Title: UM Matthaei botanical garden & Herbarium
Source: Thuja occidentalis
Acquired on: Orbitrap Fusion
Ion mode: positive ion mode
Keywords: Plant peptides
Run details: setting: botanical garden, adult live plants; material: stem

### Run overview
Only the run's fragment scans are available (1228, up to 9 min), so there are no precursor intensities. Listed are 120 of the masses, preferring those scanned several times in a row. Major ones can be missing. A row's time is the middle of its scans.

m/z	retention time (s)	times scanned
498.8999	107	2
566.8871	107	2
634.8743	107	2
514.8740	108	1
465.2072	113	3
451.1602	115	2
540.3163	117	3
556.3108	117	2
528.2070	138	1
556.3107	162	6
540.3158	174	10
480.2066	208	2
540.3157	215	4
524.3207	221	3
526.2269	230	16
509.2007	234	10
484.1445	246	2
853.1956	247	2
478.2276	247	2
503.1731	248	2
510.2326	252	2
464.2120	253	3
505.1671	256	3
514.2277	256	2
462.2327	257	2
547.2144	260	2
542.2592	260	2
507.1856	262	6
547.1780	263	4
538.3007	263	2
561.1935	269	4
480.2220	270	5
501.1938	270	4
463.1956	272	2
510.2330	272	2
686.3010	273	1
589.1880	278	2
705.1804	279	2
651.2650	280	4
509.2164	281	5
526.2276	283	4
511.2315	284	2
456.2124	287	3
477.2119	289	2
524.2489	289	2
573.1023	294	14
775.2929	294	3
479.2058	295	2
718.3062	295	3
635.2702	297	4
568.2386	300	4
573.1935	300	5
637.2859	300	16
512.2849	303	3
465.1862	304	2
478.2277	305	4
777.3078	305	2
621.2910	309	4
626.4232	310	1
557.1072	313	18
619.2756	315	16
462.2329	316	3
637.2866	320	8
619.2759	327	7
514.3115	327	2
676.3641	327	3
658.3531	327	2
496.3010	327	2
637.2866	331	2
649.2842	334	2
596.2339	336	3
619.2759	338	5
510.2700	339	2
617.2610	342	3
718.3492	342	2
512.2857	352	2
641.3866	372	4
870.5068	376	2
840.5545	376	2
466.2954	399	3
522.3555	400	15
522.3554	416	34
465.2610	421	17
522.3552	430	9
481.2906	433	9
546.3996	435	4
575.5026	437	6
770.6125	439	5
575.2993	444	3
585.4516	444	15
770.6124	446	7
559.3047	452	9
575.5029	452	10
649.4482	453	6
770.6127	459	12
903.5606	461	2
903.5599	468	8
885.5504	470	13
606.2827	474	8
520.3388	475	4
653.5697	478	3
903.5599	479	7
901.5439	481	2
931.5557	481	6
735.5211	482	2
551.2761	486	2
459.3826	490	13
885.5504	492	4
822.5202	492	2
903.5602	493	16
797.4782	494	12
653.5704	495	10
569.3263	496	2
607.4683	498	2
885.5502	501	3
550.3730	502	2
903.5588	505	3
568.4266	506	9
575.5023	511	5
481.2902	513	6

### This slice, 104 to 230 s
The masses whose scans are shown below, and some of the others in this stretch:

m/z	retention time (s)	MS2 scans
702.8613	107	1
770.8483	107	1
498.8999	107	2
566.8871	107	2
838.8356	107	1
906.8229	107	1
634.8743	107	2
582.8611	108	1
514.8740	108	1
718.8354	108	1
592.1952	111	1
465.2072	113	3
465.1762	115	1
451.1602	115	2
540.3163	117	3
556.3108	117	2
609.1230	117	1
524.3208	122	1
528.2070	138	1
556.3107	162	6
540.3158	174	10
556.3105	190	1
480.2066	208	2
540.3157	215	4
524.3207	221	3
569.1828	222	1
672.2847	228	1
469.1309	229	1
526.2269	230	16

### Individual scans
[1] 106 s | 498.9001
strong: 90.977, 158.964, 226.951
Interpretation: Reads as salt cluster ion. (p = 0.96)

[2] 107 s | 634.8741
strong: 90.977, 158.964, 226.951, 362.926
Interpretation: Reads as salt cluster ion. (p = 0.80)

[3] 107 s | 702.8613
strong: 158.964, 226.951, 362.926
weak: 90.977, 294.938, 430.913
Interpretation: Reads as salt cluster ion. This scan alone may not settle the call. (p = 0.75)

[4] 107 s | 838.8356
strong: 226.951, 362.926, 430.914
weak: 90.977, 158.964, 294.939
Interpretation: Reads as salt cluster ion. (p = 0.89)

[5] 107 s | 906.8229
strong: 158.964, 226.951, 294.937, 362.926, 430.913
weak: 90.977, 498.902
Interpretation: Reads as salt cluster ion. (p = 0.90)

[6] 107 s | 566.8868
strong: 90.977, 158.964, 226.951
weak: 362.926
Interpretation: Reads as salt cluster ion. (p = 0.80)

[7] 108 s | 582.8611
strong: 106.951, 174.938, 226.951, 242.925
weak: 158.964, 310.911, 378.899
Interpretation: Reads as inorganic or metal-containing ion. (p = 0.80)

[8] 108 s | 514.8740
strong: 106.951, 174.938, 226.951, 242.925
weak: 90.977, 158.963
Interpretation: Reads as inorganic or metal-containing ion. (p = 0.80)

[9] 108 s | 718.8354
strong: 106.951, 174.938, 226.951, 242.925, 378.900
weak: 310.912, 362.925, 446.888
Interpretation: Reads as salt cluster ion (C10H10O20Na10K+). (p = 0.83)

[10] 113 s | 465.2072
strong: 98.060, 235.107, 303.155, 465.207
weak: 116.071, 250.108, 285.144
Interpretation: [M+H]+ of C19H32N2O11; a weak lead is COC1=C(NC(CCC(N)=O)COC2OC(CO)C(O)C(O)C2O)CC(O)(CO)CC1=O or something close to it. (p = 0.51).
Structure candidates for C19H32N2O11 [M+H]+, most likely first: COC1=C(NC(CCC(N)=O)COC2OC(CO)C(O)C(O)C2O)CC(O)(CO)CC1=O, p=0.38; COC1=C(NC(CCC(N)=O)COC2C(CO)OC(O)C(O)C2O)CC(O)(CO)CC1=O, p=0.18; COC1=C(NC(CO)CCC(N)=O)CC(CO)(OC2C(CO)OC(O)C(O)C2O)CC1=O, p=0.03; other, p=0.41
Peak assignments: 465.207 precursor; 303.155 C13H23N2O6+; 285.144 C13H21N2O5+; 250.108 C13H16NO4+; 235.107 C12H15N2O3+; 116.071 C5H10NO2+; 98.060 C5H8NO+

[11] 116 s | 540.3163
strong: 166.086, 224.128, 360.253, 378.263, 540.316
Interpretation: Level 4: C28H46NO9+.
Peak assignments: 540.316 precursor; 378.263 C22H36NO4+; 360.253 C22H34NO3+; 224.128 C12H18NO3+; 166.086 C9H12NO2+

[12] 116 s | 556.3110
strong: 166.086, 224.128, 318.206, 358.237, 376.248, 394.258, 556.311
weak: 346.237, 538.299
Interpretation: C28H46NO10+; most likely C28H45NO10 as [M+H]+. No structure assigned. (p = 0.72).
Peak assignments: 556.311 precursor; 538.299 C28H44NO9+ loss of H2O; 394.258 C22H36NO5+; 376.248 C22H34NO4+; 358.237 C22H32NO3+; 346.237 C21H32NO3+; 318.206 C19H28NO3+; 224.128 C12H18NO3+; 166.086 C9H12NO2+

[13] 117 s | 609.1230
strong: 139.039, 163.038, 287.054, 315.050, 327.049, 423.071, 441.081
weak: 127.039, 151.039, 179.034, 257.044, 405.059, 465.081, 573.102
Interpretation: C30H25O14+; most likely C30H24O14 as [M+H]+. No structure assigned. (p = 0.94).
Structure candidates for C30H24O14 [M+H]+, most likely first: Oc1cc(O)c2c(c1)OC1(c3cc(O)c(O)c(O)c3)Oc3cc4c(c(O)c3C2C1O)CC(O)C(c1cc(O)c(O)c(O)c1)O4, p=0.07; O=C1C(O)=C2c3c(C4Oc5cc(O)cc(O)c5CC4O)cc(O)c(O)c3OC23CC1(O)OC1Cc2c(O)cc(O)cc2OC13, p=0.07; Oc1cc(O)c2c(c1)OC1(c3cc(O)c(O)c(O)c3)Oc3cc(O)c4c(c3C2C1O)OC(c1cc(O)c(O)c(O)c1)C(O)C4, p=0.03; other, p=0.83
Peak assignments: 573.102 C30H21O12+ loss of 2 H2O; 465.081 C24H17O10+; 441.081 C22H17O10+; 423.071 C22H15O9+; 405.059 C22H13O8+; 327.049 C17H11O7+; 315.050 C16H11O7+; 287.054 C15H11O6+; 257.044 C14H9O5+; 179.034 C9H7O4+; 163.038 C9H7O3+; 151.039 C8H7O3+; 139.039 C7H7O3+; 127.039 C6H7O3+

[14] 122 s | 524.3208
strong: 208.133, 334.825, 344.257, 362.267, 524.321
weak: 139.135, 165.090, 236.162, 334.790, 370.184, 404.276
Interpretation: C28H46NO8+; most likely C28H45NO8 as [M+H]+. No structure assigned. (p = 0.71).
Peak assignments: 524.321 precursor; 344.257 C22H34NO2+; 208.133 C12H18NO2+; 165.090 C10H13O2+

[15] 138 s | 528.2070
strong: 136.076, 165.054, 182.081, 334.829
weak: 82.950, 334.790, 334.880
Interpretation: C24H34NO12+; most likely C24H33NO12 as [M+H]+. No structure assigned. (p = 0.76).
Peak assignments: 182.081 C9H12NO3+; 165.054 C9H9O3+; 136.076 C8H10NO+

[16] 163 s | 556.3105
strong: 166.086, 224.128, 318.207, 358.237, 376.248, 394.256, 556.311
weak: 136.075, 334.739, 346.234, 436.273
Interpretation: C28H46NO10+; most likely C28H45NO10 as [M+H]+. No structure assigned. (p = 0.72).
Peak assignments: 556.311 precursor; 376.248 C22H34NO4+; 358.237 C22H32NO3+; 318.207 C19H28NO3+; 224.128 C12H18NO3+; 166.086 C9H12NO2+; 136.075 C8H10NO+

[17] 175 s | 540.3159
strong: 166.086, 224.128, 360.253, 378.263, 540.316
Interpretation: Precursor loses C6H10O5 to 378.263, C6H12O6 to 360.253. Candidate ion formulas, none certain: C28H46NO9+, score 0.72. If C28H46NO9+: assigned ions: 378.263 C22H36NO4+, 360.253 C22H34NO3+, 224.128 C12H18NO3+, 166.086 C9H12NO2+. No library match.

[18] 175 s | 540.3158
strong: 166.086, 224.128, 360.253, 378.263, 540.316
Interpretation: Precursor loses C6H10O5 to 378.263, C6H12O6 to 360.253. Candidate ion formulas, none certain: C28H46NO9+, score 0.87. If C28H46NO9+: assigned ions: 378.263 C22H36NO4+, 360.253 C22H34NO3+, 224.128 C12H18NO3+, 166.086 C9H12NO2+. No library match.

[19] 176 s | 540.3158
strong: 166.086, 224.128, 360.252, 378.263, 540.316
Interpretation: Precursor loses C6H10O5 to 378.263, C6H12O6 to 360.252. Candidate ion formulas, none certain: C28H46NO9+, score 0.88. If C28H46NO9+: assigned product ions: 378.263 C22H36NO4+, 360.252 C22H34NO3+, 224.128 C12H18NO3+, 166.086 C9H12NO2+. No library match.

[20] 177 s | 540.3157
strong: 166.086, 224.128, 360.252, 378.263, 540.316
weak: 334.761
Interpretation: Precursor loses C6H10O5 to 378.263, C6H12O6 to 360.252. Candidate ion formulas, none certain: C28H46NO9+, score 0.89. If right, neutral C28H45NO9, [M+H]+. If C28H46NO9+: fragments: 378.263 C22H36NO4+, 360.252 C22H34NO3+, 224.128 C12H18NO3+, 166.086 C9H12NO2+. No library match.

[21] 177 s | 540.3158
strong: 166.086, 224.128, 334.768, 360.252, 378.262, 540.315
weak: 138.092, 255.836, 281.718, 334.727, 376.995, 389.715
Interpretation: Precursor loses C6H10O5 to 378.262, C6H12O6 to 360.252. By mass alone: 138.092 C8H12NO+. Candidate ion formulas, none certain: C28H46NO9+, score 0.37. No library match.

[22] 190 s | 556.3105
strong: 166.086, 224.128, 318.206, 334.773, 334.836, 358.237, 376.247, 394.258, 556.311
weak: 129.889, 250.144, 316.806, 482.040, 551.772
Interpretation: C28H46NO10+; most likely C28H45NO10 as [M+H]+. No structure assigned. (p = 0.70).
Peak assignments: 556.311 precursor; 394.258 C22H36NO5+; 376.247 C22H34NO4+; 358.237 C22H32NO3+; 318.206 C19H28NO3+; 250.144 C14H20NO3+; 224.128 C12H18NO3+; 166.086 C9H12NO2+

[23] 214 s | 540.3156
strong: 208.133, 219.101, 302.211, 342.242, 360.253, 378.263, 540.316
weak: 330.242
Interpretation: C28H46NO9+; most likely C28H45NO9 as [M+H]+. No structure assigned. (p = 0.71).
Peak assignments: 540.316 precursor; 378.263 C22H36NO4+; 360.253 C22H34NO3+; 342.242 C22H32NO2+; 330.242 C21H32NO2+; 302.211 C19H28NO2+; 219.101 C13H15O3+; 208.133 C12H18NO2+

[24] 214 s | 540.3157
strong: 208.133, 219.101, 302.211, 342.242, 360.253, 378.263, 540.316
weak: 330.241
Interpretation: C28H46NO9+; most likely C28H45NO9 as [M+H]+. No structure assigned. (p = 0.71).
Peak assignments: 540.316 precursor; 378.263 C22H36NO4+; 360.253 C22H34NO3+; 342.242 C22H32NO2+; 330.241 C21H32NO2+; 302.211 C19H28NO2+; 219.101 C13H15O3+; 208.133 C12H18NO2+

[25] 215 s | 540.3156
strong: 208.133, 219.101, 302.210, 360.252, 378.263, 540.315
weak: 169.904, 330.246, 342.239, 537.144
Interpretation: C28H46NO9+; most likely C28H45NO9 as [M+H]+. No structure assigned. (p = 0.71).
Peak assignments: 540.315 precursor; 378.263 C22H36NO4+; 360.252 C22H34NO3+; 302.210 C19H28NO2+; 219.101 C13H15O3+; 208.133 C12H18NO2+

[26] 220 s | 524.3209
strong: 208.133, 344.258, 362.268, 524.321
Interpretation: C28H46NO8+; most likely C28H45NO8 as [M+H]+. No structure assigned. (p = 0.73).
Peak assignments: 524.321 precursor; 362.268 C22H36NO3+; 344.258 C22H34NO2+; 208.133 C12H18NO2+

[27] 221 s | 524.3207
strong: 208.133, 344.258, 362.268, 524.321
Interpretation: C28H46NO8+; most likely C28H45NO8 as [M+H]+. No structure assigned. (p = 0.73).
Peak assignments: 524.321 precursor; 362.268 C22H36NO3+; 344.258 C22H34NO2+; 208.133 C12H18NO2+

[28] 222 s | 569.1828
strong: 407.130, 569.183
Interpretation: Precursor loses C6H10O5 to 407.130. Candidate ion formulas, none certain: C30H33O9S+, score 0.19; C24H34NaO14+, score 0.10. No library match.

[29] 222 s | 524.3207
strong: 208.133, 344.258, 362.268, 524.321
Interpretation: C28H46NO8+; most likely C28H45NO8 as [M+H]+. No structure assigned. (p = 0.73).
Peak assignments: 524.321 precursor; 362.268 C22H36NO3+; 344.258 C22H34NO2+; 208.133 C12H18NO2+

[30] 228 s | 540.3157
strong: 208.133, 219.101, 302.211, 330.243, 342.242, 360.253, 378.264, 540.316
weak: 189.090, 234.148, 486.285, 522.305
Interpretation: C28H46NO9+; most likely C28H45NO9 as [M+H]+. No structure assigned. (p = 0.71).
Peak assignments: 540.316 precursor; 522.305 C28H44NO8+ loss of H2O; 486.285 C28H40NO6+ loss of 3 H2O; 378.264 C22H36NO4+; 360.253 C22H34NO3+; 342.242 C22H32NO2+; 330.243 C21H32NO2+; 302.211 C19H28NO2+; 234.148 C14H20NO2+; 219.101 C13H15O3+; 208.133 C12H18NO2+; 189.090 C12H13O2+

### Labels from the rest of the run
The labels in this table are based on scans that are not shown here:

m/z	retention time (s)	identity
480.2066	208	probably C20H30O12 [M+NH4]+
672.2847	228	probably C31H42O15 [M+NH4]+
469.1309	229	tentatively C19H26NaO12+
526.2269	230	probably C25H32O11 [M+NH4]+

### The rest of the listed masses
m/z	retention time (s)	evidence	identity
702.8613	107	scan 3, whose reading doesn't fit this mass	unassigned
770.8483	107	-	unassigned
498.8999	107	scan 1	probably a salt cluster ion
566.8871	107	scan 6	probably a salt cluster ion
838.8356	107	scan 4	probably a salt cluster ion
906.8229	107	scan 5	probably a salt cluster ion
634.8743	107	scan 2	probably a salt cluster ion
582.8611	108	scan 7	probably an inorganic or metal-containing ion
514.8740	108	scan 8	probably an inorganic or metal-containing ion
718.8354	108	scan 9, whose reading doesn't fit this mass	unassigned
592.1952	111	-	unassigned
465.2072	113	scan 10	tentatively COC1=C(NC(CCC(N)=O)COC2OC(CO)C(O)C(O)C2O)CC(O)(CO)CC1=O or an isomer, C19H32N2O11 [M+H]+
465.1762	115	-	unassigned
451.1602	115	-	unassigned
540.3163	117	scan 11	C28H46NO9+
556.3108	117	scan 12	probably C28H45NO10 [M+H]+
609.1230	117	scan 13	probably C30H24O14 [M+H]+
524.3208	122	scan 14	probably C28H45NO8 [M+H]+
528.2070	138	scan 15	probably C24H33NO12 [M+H]+
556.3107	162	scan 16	probably C28H45NO10 [M+H]+
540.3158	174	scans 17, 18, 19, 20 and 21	unassigned
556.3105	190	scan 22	probably C28H45NO10 [M+H]+
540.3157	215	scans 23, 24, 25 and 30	probably C28H45NO9 [M+H]+
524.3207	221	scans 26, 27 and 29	probably C28H45NO8 [M+H]+
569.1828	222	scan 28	unassigned